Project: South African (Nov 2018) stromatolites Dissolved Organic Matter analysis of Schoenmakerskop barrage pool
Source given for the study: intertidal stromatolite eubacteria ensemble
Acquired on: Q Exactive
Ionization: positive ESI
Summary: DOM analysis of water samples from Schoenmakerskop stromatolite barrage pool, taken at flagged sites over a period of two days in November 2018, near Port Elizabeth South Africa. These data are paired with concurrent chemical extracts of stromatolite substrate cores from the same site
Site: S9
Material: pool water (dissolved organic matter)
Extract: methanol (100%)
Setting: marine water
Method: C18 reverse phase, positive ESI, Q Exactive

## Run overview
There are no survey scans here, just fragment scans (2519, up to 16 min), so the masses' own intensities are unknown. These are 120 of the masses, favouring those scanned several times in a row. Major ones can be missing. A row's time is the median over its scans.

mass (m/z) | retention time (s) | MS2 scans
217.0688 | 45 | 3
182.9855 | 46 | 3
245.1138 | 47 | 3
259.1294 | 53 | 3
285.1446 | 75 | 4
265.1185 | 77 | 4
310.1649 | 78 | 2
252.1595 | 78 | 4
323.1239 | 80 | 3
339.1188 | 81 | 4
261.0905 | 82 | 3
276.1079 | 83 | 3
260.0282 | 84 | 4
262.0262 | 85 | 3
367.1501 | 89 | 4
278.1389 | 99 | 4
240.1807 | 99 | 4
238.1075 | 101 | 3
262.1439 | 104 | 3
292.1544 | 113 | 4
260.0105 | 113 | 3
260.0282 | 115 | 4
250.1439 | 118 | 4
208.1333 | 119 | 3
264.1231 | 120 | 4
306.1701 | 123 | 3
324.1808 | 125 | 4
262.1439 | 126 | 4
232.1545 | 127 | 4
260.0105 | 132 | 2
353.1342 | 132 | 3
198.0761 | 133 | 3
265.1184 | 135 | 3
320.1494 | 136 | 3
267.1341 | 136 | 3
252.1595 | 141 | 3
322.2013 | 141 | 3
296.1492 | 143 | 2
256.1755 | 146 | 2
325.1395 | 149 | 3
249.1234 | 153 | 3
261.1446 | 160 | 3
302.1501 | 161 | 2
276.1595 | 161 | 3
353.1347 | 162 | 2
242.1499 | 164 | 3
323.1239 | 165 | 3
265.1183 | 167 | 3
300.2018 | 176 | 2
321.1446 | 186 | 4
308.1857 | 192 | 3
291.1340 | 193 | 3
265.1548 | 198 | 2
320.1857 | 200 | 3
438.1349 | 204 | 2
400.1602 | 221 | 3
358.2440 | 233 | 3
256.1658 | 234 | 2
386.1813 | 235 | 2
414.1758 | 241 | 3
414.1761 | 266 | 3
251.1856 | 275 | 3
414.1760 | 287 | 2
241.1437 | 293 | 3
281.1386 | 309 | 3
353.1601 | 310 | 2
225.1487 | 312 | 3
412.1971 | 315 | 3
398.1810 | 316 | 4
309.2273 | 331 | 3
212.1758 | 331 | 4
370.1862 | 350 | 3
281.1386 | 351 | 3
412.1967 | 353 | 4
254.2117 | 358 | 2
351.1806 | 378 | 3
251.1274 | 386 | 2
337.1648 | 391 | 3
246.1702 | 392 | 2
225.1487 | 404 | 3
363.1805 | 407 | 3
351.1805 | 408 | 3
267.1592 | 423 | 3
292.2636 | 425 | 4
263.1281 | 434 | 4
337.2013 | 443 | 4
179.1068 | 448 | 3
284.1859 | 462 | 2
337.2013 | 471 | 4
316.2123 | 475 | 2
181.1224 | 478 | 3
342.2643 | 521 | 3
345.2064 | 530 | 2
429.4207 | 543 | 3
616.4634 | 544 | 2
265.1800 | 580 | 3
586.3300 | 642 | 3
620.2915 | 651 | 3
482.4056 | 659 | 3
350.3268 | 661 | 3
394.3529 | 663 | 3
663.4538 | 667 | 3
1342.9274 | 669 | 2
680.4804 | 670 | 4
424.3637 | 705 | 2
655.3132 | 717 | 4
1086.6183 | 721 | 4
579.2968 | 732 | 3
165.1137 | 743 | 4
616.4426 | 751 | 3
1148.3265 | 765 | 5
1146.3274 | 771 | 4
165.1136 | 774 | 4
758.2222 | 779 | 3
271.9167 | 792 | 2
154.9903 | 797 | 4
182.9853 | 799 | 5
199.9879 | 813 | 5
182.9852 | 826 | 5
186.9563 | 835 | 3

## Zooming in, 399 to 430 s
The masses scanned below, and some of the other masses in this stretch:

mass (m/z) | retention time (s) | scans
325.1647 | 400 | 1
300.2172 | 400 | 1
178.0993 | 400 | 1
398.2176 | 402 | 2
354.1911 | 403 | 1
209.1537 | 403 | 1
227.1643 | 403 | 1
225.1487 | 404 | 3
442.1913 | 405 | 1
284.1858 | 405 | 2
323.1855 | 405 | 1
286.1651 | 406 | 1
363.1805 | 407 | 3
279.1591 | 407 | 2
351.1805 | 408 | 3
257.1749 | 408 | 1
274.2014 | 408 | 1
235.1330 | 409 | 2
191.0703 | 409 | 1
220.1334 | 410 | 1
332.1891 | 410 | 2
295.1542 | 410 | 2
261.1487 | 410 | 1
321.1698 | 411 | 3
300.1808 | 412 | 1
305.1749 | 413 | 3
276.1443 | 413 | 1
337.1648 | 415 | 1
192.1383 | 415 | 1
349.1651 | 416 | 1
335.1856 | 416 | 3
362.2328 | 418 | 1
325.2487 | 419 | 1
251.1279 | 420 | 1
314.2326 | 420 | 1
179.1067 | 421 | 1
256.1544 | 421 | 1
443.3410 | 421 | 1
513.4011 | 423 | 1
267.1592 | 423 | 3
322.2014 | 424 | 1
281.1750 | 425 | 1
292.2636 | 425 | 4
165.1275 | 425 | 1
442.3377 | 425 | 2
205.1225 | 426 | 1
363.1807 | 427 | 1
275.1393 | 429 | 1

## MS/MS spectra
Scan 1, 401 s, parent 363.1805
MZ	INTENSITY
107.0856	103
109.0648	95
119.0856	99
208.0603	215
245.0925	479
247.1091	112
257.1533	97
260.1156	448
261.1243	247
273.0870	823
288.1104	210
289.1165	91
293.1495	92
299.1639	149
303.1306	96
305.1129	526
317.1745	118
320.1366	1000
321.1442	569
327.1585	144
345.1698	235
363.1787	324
Likely formula C20H26O6 ([M+H]+, ion C20H27O6+). Much of the strong signal is not assigned to this ion.

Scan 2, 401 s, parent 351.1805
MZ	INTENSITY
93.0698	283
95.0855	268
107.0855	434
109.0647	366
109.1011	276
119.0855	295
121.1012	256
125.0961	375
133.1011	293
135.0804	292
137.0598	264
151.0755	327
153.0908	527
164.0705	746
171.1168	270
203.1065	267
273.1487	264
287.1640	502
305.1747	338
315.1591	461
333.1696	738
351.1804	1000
Likely formula C19H26O6 ([M+H]+, ion C19H27O6+). (p = 0.84).
Peak formulas, by exact mass: 93.0698: C7H9+ | 95.0855: C7H11+ | 107.0855: C8H11+ | 109.0647: C7H9O+ | 109.1011: C8H13+ | 119.0855: C9H11+ | 121.1012: C9H13+ | 125.0961: C8H13O+ | 133.1011: C10H13+ | 135.0804: C9H11O+ | 137.0598: C8H9O2+ | 151.0755: C9H11O2+ | 153.0908: C9H13O2+ | 171.1168: C13H15+ | 203.1065: C13H15O2+ | 273.1487: C17H21O3+ loss of C2H6O3 | 287.1640: C18H23O3+ loss of CH2O2 + H2O | 305.1747: C18H25O4+ loss of CH2O2 | 315.1591: C19H23O4+ loss of 2 H2O | 333.1696: C19H25O5+ loss of H2O | 351.1804: C19H27O6+ (precursor)

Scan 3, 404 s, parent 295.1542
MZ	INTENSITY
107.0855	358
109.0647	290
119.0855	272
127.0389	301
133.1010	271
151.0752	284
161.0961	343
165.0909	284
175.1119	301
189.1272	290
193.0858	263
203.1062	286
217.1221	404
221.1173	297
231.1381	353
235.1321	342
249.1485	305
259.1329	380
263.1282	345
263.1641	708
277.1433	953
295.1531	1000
The ion is C16H23O5+. (p = 0.98).
Peak formulas, by exact mass: 107.0855: C8H11+ | 109.0647: C7H9O+ | 119.0855: C9H11+ | 127.0389: C6H7O3+ | 133.1010: C10H13+ | 151.0752: C9H11O2+ | 161.0961: C11H13O+ | 165.0909: C10H13O2+ | 175.1119: C12H15O+ | 189.1272: C13H17O+ | 193.0858: C11H13O3+ | 203.1062: C13H15O2+ loss of C3H8O3 | 217.1221: C14H17O2+ loss of C2H6O3 | 221.1173: C13H17O3+ loss of C3H6O2 | 231.1381: C15H19O2+ loss of CH2O2 + H2O | 235.1321: C14H19O3+ loss of C2H4O2 | 249.1485: C15H21O3+ loss of CH2O2 | 259.1329: C16H19O3+ loss of 2 H2O | 263.1282: C15H19O4+ loss of CH4O | 277.1433: C16H21O4+ loss of H2O | 295.1531: C16H23O5+ (precursor)

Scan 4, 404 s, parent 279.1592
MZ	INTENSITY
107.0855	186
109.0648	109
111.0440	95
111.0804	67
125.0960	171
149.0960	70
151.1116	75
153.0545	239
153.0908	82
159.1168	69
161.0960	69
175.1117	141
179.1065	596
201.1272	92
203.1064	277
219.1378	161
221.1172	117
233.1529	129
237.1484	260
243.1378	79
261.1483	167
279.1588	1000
The ion is C16H23O4+. (p = 1.00).
Peak formulas, by exact mass: 107.0855: C8H11+ | 109.0648: C7H9O+ | 111.0440: C6H7O2+ | 111.0804: C7H11O+ | 125.0960: C8H13O+ | 149.0960: C10H13O+ | 151.1116: C10H15O+ | 153.0545: C8H9O3+ | 153.0908: C9H13O2+ | 159.1168: C12H15+ | 161.0960: C11H13O+ | 175.1117: C12H15O+ | 179.1065: C11H15O2+ | 201.1272: C14H17O+ loss of C2H6O3 | 203.1064: C13H15O2+ loss of C3H8O2 | 219.1378: C14H19O2+ loss of C2H4O2 | 221.1172: C13H17O3+ loss of C3H6O | 233.1529: C15H21O2+ loss of CH2O2 | 237.1484: C14H21O3+ loss of C2H2O | 243.1378: C16H19O2+ loss of 2 H2O | 261.1483: C16H21O3+ loss of H2O | 279.1588: C16H23O4+ (precursor)

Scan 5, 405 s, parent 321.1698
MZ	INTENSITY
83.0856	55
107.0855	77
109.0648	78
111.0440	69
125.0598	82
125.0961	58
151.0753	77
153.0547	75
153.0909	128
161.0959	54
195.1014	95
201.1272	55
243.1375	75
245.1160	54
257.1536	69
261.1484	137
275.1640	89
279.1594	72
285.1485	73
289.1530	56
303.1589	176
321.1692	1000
The ion is C18H25O5+. (p = 0.99).
Peak formulas, by exact mass: 83.0856: C6H11+ | 107.0855: C8H11+ | 109.0648: C7H9O+ | 111.0440: C6H7O2+ | 125.0598: C7H9O2+ | 125.0961: C8H13O+ | 151.0753: C9H11O2+ | 153.0547: C8H9O3+ | 153.0909: C9H13O2+ | 161.0959: C11H13O+ | 195.1014: C11H15O3+ | 201.1272: C14H17O+ | 243.1375: C16H19O2+ loss of C2H6O3 | 257.1536: C17H21O2+ loss of CH2O2 + H2O | 261.1484: C16H21O3+ loss of C2H4O2 | 275.1640: C17H23O3+ loss of CH2O2 | 279.1594: C16H23O4+ loss of C2H2O | 285.1485: C18H21O3+ loss of 2 H2O | 303.1589: C18H23O4+ loss of H2O | 321.1692: C18H25O5+ (precursor)

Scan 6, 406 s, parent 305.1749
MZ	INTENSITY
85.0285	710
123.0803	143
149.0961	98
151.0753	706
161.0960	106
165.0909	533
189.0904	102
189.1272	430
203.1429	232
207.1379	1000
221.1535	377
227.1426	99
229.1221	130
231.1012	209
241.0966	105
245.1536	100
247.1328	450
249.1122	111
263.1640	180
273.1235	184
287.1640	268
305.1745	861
The ion is C18H25O4+. (p = 0.99).
Peak formulas, by exact mass: 85.0285: C4H5O2+ | 123.0803: C8H11O+ | 149.0961: C10H13O+ | 151.0753: C9H11O2+ | 161.0960: C11H13O+ | 165.0909: C10H13O2+ | 189.0904: C12H13O2+ | 189.1272: C13H17O+ | 203.1429: C14H19O+ | 207.1379: C13H19O2+ loss of C5H6O2 | 221.1535: C14H21O2+ loss of C4H4O2 | 227.1426: C16H19O+ loss of C2H6O3 | 229.1221: C15H17O2+ loss of C3H8O2 | 231.1012: C14H15O3+ loss of C4H10O | 245.1536: C16H21O2+ loss of C2H4O2 | 247.1328: C15H19O3+ loss of C3H6O | 249.1122: C14H17O4+ loss of C4H8 | 263.1640: C16H23O3+ loss of C2H2O | 287.1640: C18H23O3+ loss of H2O | 305.1745: C18H25O4+ (precursor)

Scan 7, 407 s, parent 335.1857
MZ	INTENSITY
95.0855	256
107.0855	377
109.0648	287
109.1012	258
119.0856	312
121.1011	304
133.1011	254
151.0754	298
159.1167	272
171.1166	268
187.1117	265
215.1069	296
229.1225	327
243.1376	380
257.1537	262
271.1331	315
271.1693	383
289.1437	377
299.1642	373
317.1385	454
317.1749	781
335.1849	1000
The ion is C19H27O5+. (p = 1.00).
Peak formulas, by exact mass: 95.0855: C7H11+ | 107.0855: C8H11+ | 109.0648: C7H9O+ | 109.1012: C8H13+ | 119.0856: C9H11+ | 121.1011: C9H13+ | 133.1011: C10H13+ | 151.0754: C9H11O2+ | 159.1167: C12H15+ | 171.1166: C13H15+ | 187.1117: C13H15O+ | 215.1069: C14H15O2+ | 229.1225: C15H17O2+ | 243.1376: C16H19O2+ loss of C3H8O3 | 257.1537: C17H21O2+ loss of C2H6O3 | 271.1331: C17H19O3+ | 271.1693: C18H23O2+ loss of CH2O2 + H2O | 289.1437: C17H21O4+ loss of C2H6O | 299.1642: C19H23O3+ loss of 2 H2O | 317.1749: C19H25O4+ loss of H2O | 335.1849: C19H27O5+ (precursor)

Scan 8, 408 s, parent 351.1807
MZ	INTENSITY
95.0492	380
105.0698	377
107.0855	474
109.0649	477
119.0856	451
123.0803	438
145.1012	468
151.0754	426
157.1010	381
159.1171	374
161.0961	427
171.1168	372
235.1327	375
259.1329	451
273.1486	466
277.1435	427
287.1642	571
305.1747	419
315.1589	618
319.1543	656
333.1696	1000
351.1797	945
Likely formula C19H26O6 ([M+H]+, ion C19H27O6+). (p = 0.78).
Peak formulas, by exact mass: 95.0492: C6H7O+ | 105.0698: C8H9+ | 107.0855: C8H11+ | 109.0649: C7H9O+ | 119.0856: C9H11+ | 123.0803: C8H11O+ | 145.1012: C11H13+ | 151.0754: C9H11O2+ | 157.1010: C12H13+ | 159.1171: C12H15+ | 161.0961: C11H13O+ | 171.1168: C13H15+ | 235.1327: C14H19O3+ | 259.1329: C16H19O3+ loss of C3H8O3 | 273.1486: C17H21O3+ loss of C2H6O3 | 277.1435: C16H21O4+ loss of C3H6O2 | 287.1642: C18H23O3+ loss of CH2O2 + H2O | 305.1747: C18H25O4+ loss of CH2O2 | 315.1589: C19H23O4+ loss of 2 H2O | 319.1543: C18H23O5+ loss of CH4O | 333.1696: C19H25O5+ loss of H2O | 351.1797: C19H27O6+ (precursor)

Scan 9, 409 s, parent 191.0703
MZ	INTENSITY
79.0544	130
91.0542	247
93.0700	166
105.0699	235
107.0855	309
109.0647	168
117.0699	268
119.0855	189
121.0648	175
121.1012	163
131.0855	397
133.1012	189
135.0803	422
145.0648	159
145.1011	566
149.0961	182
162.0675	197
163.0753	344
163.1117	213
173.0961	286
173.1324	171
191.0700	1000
Tentative composition C11H11O3+. (p = 0.82).
Peak formulas, by exact mass: 79.0544: C6H7+ | 91.0542: C7H7+ | 93.0700: C7H9+ loss of C4H2O3 | 105.0699: C8H9+ loss of C3H2O3 | 107.0855: C8H11+ loss of C3O3 | 109.0647: C7H9O+ loss of C4H2O2 | 117.0699: C9H9+ loss of C2H2O3 | 119.0855: C9H11+ loss of C2O3 | 121.0648: C8H9O+ loss of C3H2O2 | 135.0803: C9H11O+ loss of C2O2 | 145.0648: C10H9O+ loss of CH2O2 | 162.0675: C10H10O2+• | 163.0753: C10H11O2+ loss of CO | 191.0700: C11H11O3+ (precursor)

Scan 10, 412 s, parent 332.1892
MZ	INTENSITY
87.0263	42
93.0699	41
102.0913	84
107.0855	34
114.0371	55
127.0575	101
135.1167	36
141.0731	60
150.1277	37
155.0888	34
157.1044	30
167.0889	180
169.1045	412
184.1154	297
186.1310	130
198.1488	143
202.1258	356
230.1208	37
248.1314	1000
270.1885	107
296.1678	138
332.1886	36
Likely formula C16H29NO4S ([M+H]+, ion C16H30NO4S+). (p = 0.91).
Peak formulas, by exact mass: 87.0263: C4H7S+ | 93.0699: C7H9+ | 102.0913: C5H12NO+ | 114.0371: C5H8NS+ | 127.0575: C7H11S+ | 141.0731: C8H13S+ | 167.0889: C10H15S+ | 169.1045: C10H17S+ | 184.1154: C10H18NS+ | 186.1310: C10H20NS+ | 198.1488: C11H20NO2+ | 202.1258: C10H20NOS+ | 248.1314: C11H22NO3S+ loss of C5H8O | 270.1885: C15H28NOS+ loss of CH2O3 | 296.1678: C16H26NO2S+ loss of 2 H2O | 332.1886: C16H30NO4S+ (precursor)

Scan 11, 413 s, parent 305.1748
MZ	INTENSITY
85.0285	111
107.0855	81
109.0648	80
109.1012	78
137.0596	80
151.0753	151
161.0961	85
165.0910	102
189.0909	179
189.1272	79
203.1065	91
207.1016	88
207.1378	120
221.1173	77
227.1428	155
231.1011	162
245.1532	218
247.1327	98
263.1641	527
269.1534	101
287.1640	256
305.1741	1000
The ion is C18H25O4+. (p = 1.00).
Peak formulas, by exact mass: 85.0285: C4H5O2+ | 107.0855: C8H11+ | 109.0648: C7H9O+ | 109.1012: C8H13+ | 137.0596: C8H9O2+ | 151.0753: C9H11O2+ | 161.0961: C11H13O+ | 165.0910: C10H13O2+ | 189.0909: C12H13O2+ | 189.1272: C13H17O+ | 203.1065: C13H15O2+ | 207.1016: C12H15O3+ loss of C6H10O | 207.1378: C13H19O2+ loss of C5H6O2 | 221.1173: C13H17O3+ loss of C5H8O | 227.1428: C16H19O+ loss of C2H6O3 | 231.1011: C14H15O3+ loss of C4H10O | 245.1532: C16H21O2+ loss of C2H4O2 | 247.1327: C15H19O3+ loss of C3H6O | 263.1641: C16H23O3+ loss of C2H2O | 269.1534: C18H21O2+ loss of 2 H2O | 287.1640: C18H23O3+ loss of H2O | 305.1741: C18H25O4+ (precursor)

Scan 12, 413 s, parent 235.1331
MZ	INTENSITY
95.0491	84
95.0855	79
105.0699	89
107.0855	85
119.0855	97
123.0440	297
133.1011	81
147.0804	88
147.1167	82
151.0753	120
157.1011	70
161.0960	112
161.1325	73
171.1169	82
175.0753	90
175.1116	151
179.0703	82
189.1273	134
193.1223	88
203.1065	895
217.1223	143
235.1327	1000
The ion is C14H19O3+. (p = 1.00).
Peak formulas, by exact mass: 95.0491: C6H7O+ | 95.0855: C7H11+ | 105.0699: C8H9+ | 107.0855: C8H11+ | 119.0855: C9H11+ | 123.0440: C7H7O2+ | 133.1011: C10H13+ | 147.0804: C10H11O+ loss of C4H8O2 | 147.1167: C11H15+ loss of C3H4O3 | 151.0753: C9H11O2+ loss of C5H8O | 157.1011: C12H13+ loss of C2H6O3 | 161.0960: C11H13O+ loss of C3H6O2 | 161.1325: C12H17+ loss of C2H2O3 | 171.1169: C13H15+ loss of CH2O2 + H2O | 175.0753: C11H11O2+ loss of C3H8O | 175.1116: C12H15O+ loss of C2H4O2 | 179.0703: C10H11O3+ loss of C4H8 | 189.1273: C13H17O+ loss of CH2O2 | 193.1223: C12H17O2+ loss of C2H2O | 203.1065: C13H15O2+ loss of CH4O | 217.1223: C14H17O2+ loss of H2O | 235.1327: C14H19O3+ (precursor)

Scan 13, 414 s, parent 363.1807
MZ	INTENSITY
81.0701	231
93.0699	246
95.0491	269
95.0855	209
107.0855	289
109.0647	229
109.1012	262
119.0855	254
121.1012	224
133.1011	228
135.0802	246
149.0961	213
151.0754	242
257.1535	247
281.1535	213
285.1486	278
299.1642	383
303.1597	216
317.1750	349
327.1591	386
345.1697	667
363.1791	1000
Likely formula C20H26O6 ([M+H]+, ion C20H27O6+). (p = 0.83).
Peak formulas, by exact mass: 81.0701: C6H9+ | 93.0699: C7H9+ | 95.0491: C6H7O+ | 95.0855: C7H11+ | 107.0855: C8H11+ | 109.0647: C7H9O+ | 109.1012: C8H13+ | 119.0855: C9H11+ | 121.1012: C9H13+ | 133.1011: C10H13+ | 135.0802: C9H11O+ | 149.0961: C10H13O+ | 151.0754: C9H11O2+ | 257.1535: C17H21O2+ | 281.1535: C19H21O2+ | 285.1486: C18H21O3+ loss of C2H6O3 | 299.1642: C19H23O3+ loss of CH2O2 + H2O | 303.1597: C18H23O4+ loss of C2H4O2 | 317.1750: C19H25O4+ loss of CH2O2 | 327.1591: C20H23O4+ loss of 2 H2O | 345.1697: C20H25O5+ loss of H2O | 363.1791: C20H27O6+ (precursor)

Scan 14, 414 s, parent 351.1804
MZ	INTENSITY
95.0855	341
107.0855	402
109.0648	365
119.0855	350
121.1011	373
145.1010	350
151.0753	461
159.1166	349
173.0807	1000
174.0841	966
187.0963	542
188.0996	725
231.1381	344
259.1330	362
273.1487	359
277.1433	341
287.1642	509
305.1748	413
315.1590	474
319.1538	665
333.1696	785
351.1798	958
Likely formula C19H26O6 ([M+H]+, ion C19H27O6+). (p = 0.84).
Peak formulas, by exact mass: 95.0855: C7H11+ | 107.0855: C8H11+ | 109.0648: C7H9O+ | 119.0855: C9H11+ | 121.1011: C9H13+ | 145.1010: C11H13+ | 151.0753: C9H11O2+ | 159.1166: C12H15+ | 173.0807: C8H13O4+ | 187.0963: C9H15O4+ | 231.1381: C15H19O2+ | 259.1330: C16H19O3+ loss of C3H8O3 | 273.1487: C17H21O3+ loss of C2H6O3 | 277.1433: C16H21O4+ loss of C3H6O2 | 287.1642: C18H23O3+ loss of CH2O2 + H2O | 305.1748: C18H25O4+ loss of CH2O2 | 315.1590: C19H23O4+ loss of 2 H2O | 319.1538: C18H23O5+ loss of CH4O | 333.1696: C19H25O5+ loss of H2O | 351.1798: C19H27O6+ (precursor)

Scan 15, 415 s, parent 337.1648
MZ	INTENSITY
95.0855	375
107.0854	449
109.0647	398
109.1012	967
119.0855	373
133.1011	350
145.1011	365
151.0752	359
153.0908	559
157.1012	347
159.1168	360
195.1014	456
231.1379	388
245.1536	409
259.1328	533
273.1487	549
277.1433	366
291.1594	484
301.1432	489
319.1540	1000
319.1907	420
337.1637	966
The ion is C18H25O6+. (p = 0.99).
Peak formulas, by exact mass: 95.0855: C7H11+ | 107.0854: C8H11+ | 109.0647: C7H9O+ | 109.1012: C8H13+ | 119.0855: C9H11+ | 133.1011: C10H13+ | 145.1011: C11H13+ | 151.0752: C9H11O2+ | 153.0908: C9H13O2+ | 157.1012: C12H13+ | 159.1168: C12H15+ | 195.1014: C11H15O3+ | 231.1379: C15H19O2+ | 245.1536: C16H21O2+ loss of C2H4O4 | 259.1328: C16H19O3+ loss of C2H6O3 | 273.1487: C17H21O3+ loss of CH2O2 + H2O | 277.1433: C16H21O4+ loss of C2H4O2 | 291.1594: C17H23O4+ loss of CH2O2 | 301.1432: C18H21O4+ loss of 2 H2O | 319.1540: C18H23O5+ loss of H2O | 337.1637: C18H25O6+ (precursor)

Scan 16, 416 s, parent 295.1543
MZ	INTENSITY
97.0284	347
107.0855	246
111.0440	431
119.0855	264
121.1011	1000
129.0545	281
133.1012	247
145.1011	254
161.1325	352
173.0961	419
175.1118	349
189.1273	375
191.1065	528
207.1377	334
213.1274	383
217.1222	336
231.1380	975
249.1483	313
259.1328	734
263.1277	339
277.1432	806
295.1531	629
Likely formula C16H22O5 ([M+H]+, ion C16H23O5+). (p = 0.96).
Peak formulas, by exact mass: 97.0284: C5H5O2+ | 107.0855: C8H11+ | 111.0440: C6H7O2+ | 119.0855: C9H11+ | 121.1011: C9H13+ | 129.0545: C6H9O3+ | 133.1012: C10H13+ | 145.1011: C11H13+ | 161.1325: C12H17+ | 173.0961: C12H13O+ | 175.1118: C12H15O+ | 189.1273: C13H17O+ | 191.1065: C12H15O2+ | 207.1377: C13H19O2+ loss of C3H4O3 | 213.1274: C15H17O+ | 217.1222: C14H17O2+ loss of C2H6O3 | 231.1380: C15H19O2+ loss of CH2O2 + H2O | 249.1483: C15H21O3+ loss of CH2O2 | 259.1328: C16H19O3+ loss of 2 H2O | 263.1277: C15H19O4+ loss of CH4O | 277.1432: C16H21O4+ loss of H2O | 295.1531: C16H23O5+ (precursor)

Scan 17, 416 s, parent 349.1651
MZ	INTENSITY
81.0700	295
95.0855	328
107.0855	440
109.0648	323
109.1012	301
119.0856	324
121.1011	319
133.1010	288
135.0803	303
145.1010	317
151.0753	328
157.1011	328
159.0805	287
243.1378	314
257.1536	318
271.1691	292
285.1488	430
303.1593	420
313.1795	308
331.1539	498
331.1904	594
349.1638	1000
Likely formula C19H24O6 ([M+H]+, ion C19H25O6+). (p = 0.83).
Peak formulas, by exact mass: 81.0700: C6H9+ | 95.0855: C7H11+ | 107.0855: C8H11+ | 109.0648: C7H9O+ | 109.1012: C8H13+ | 119.0856: C9H11+ | 121.1011: C9H13+ | 133.1010: C10H13+ | 135.0803: C9H11O+ | 145.1010: C11H13+ | 151.0753: C9H11O2+ | 157.1011: C12H13+ | 159.0805: C11H11O+ | 243.1378: C16H19O2+ | 257.1536: C17H21O2+ loss of C2H4O4 | 271.1691: C18H23O2+ loss of CH2O4 | 285.1488: C18H21O3+ loss of CH2O2 + H2O | 303.1593: C18H23O4+ loss of CH2O2 | 331.1539: C19H23O5+ loss of H2O | 349.1638: C19H25O6+ (precursor)

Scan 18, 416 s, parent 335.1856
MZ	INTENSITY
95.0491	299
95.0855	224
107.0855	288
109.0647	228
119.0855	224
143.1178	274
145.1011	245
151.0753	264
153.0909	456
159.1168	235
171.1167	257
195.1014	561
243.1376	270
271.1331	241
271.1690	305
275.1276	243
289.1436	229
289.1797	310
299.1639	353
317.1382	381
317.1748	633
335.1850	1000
The ion is C19H27O5+. (p = 1.00).
Peak formulas, by exact mass: 95.0491: C6H7O+ | 95.0855: C7H11+ | 107.0855: C8H11+ | 109.0647: C7H9O+ | 119.0855: C9H11+ | 145.1011: C11H13+ | 151.0753: C9H11O2+ | 153.0909: C9H13O2+ | 159.1168: C12H15+ | 171.1167: C13H15+ | 195.1014: C11H15O3+ | 243.1376: C16H19O2+ loss of C3H8O3 | 271.1331: C17H19O3+ | 271.1690: C18H23O2+ loss of CH2O2 + H2O | 275.1276: C16H19O4+ loss of C3H8O | 289.1436: C17H21O4+ loss of C2H6O | 289.1797: C18H25O3+ loss of CH2O2 | 299.1639: C19H23O3+ loss of 2 H2O | 317.1748: C19H25O4+ loss of H2O | 335.1850: C19H27O5+ (precursor)

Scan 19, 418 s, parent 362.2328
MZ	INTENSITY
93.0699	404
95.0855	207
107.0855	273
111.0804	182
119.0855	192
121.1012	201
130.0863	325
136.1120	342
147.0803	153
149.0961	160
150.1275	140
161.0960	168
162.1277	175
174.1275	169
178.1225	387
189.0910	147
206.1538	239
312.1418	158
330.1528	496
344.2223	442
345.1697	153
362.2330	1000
Likely formula C21H31NO4 ([M+H]+, ion C21H32NO4+). (p = 0.78).
Peak formulas, by exact mass: 93.0699: C7H9+ | 95.0855: C7H11+ | 107.0855: C8H11+ | 111.0804: C7H11O+ | 119.0855: C9H11+ | 121.1012: C9H13+ | 130.0863: C6H12NO2+ | 136.1120: C9H14N+ | 147.0803: C10H11O+ | 149.0961: C10H13O+ | 150.1275: C10H16N+ | 161.0960: C11H13O+ | 162.1277: C11H16N+ | 174.1275: C12H16N+ | 178.1225: C11H16NO+ | 189.0910: C12H13O2+ | 206.1538: C13H20NO+ | 344.2223: C21H30NO3+ loss of H2O | 362.2330: C21H32NO4+ (precursor)

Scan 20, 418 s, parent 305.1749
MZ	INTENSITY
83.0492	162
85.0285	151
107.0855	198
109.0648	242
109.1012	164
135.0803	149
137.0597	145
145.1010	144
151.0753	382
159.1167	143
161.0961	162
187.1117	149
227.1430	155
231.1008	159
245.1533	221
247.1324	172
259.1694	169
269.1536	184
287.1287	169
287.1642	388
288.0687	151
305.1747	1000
The ion is C18H25O4+. (p = 1.00).
Peak formulas, by exact mass: 83.0492: C5H7O+ | 85.0285: C4H5O2+ | 107.0855: C8H11+ | 109.0648: C7H9O+ | 109.1012: C8H13+ | 135.0803: C9H11O+ | 137.0597: C8H9O2+ | 145.1010: C11H13+ | 151.0753: C9H11O2+ | 159.1167: C12H15+ | 161.0961: C11H13O+ | 187.1117: C13H15O+ | 227.1430: C16H19O+ loss of C2H6O3 | 231.1008: C14H15O3+ loss of C4H10O | 245.1533: C16H21O2+ loss of C2H4O2 | 247.1324: C15H19O3+ loss of C3H6O | 259.1694: C17H23O2+ loss of CH2O2 | 269.1536: C18H21O2+ loss of 2 H2O | 287.1642: C18H23O3+ loss of H2O | 305.1747: C18H25O4+ (precursor)

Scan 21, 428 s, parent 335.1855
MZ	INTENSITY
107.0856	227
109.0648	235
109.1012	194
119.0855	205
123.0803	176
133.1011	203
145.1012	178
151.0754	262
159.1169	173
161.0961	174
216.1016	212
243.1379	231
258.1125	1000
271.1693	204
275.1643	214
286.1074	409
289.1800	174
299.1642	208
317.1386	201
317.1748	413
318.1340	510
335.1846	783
The ion is C19H27O5+. (p = 0.99).
Peak formulas, by exact mass: 107.0856: C8H11+ | 109.0648: C7H9O+ | 109.1012: C8H13+ | 119.0855: C9H11+ | 123.0803: C8H11O+ | 133.1011: C10H13+ | 145.1012: C11H13+ | 151.0754: C9H11O2+ | 159.1169: C12H15+ | 161.0961: C11H13O+ | 243.1379: C16H19O2+ loss of C3H8O3 | 271.1693: C18H23O2+ loss of CH2O2 + H2O | 275.1643: C17H23O3+ loss of C2H4O2 | 289.1800: C18H25O3+ loss of CH2O2 | 299.1642: C19H23O3+ loss of 2 H2O | 317.1748: C19H25O4+ loss of H2O | 335.1846: C19H27O5+ (precursor)

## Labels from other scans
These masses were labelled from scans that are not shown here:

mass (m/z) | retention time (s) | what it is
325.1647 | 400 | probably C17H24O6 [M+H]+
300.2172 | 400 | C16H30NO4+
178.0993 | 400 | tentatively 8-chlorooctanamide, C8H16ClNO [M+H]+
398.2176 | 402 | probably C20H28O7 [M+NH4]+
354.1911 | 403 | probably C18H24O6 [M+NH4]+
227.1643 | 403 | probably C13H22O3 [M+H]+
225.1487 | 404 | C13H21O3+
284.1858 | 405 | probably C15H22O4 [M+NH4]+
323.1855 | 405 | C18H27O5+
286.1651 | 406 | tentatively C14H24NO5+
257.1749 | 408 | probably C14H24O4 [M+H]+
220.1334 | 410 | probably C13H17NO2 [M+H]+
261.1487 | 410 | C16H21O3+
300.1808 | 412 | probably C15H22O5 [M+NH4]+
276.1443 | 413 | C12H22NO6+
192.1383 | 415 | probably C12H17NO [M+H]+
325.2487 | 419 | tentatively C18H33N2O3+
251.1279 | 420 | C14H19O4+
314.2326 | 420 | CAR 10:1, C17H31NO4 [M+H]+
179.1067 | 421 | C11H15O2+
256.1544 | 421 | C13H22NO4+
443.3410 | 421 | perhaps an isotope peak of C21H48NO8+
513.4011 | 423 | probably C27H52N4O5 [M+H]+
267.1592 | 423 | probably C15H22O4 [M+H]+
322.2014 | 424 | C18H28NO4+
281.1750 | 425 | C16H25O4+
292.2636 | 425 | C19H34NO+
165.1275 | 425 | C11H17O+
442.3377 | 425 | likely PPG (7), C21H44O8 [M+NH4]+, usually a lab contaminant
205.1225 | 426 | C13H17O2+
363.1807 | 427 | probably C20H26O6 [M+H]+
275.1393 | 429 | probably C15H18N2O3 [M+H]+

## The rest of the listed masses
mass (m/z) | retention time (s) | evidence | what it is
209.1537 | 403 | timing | probably [M+H-H2O]+ of the molecule that gives 227.1643 (C13H22O3)
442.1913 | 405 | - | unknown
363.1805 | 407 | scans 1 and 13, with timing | probably [M+H-H2O]+ of the molecule that gives 398.2176 (C20H28O7)
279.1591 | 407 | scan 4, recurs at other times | C16H23O4+ (perhaps background, or a peak's tail)
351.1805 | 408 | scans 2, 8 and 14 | probably C19H26O6 [M+H]+
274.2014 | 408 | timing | probably [M+NH4]+ of the molecule that gives 257.1749 (C14H24O4)
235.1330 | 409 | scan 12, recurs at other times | C14H19O3+ (perhaps background, or a peak's tail)
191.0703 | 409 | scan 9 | tentatively C11H11O3+
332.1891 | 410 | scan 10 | probably C16H29NO4S [M+H]+
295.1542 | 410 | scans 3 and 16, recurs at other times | probably C16H22O5 [M+H]+ (perhaps background, or a peak's tail)
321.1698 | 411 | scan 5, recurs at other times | C18H25O5+ (perhaps background, or a peak's tail)
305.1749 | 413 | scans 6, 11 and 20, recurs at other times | C18H25O4+ (perhaps background, or a peak's tail)
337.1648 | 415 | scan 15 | C18H25O6+
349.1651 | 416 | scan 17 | probably C19H24O6 [M+H]+
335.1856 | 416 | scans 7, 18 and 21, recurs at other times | C19H27O5+ (perhaps background, or a peak's tail)
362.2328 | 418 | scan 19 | probably C21H31NO4 [M+H]+

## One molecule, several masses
- At 402 s, 2 masses probably come from one molecule, C20H28O7: 398.2176 [M+NH4]+ and 363.1805 [M+H-H2O]+.
- At 403 s, 2 masses probably come from one molecule, C13H22O3: 227.1643 [M+H]+ and 209.1537 [M+H-H2O]+.
- At 408 s, 2 masses probably come from one molecule, C14H24O4: 257.1749 [M+H]+ and 274.2014 [M+NH4]+.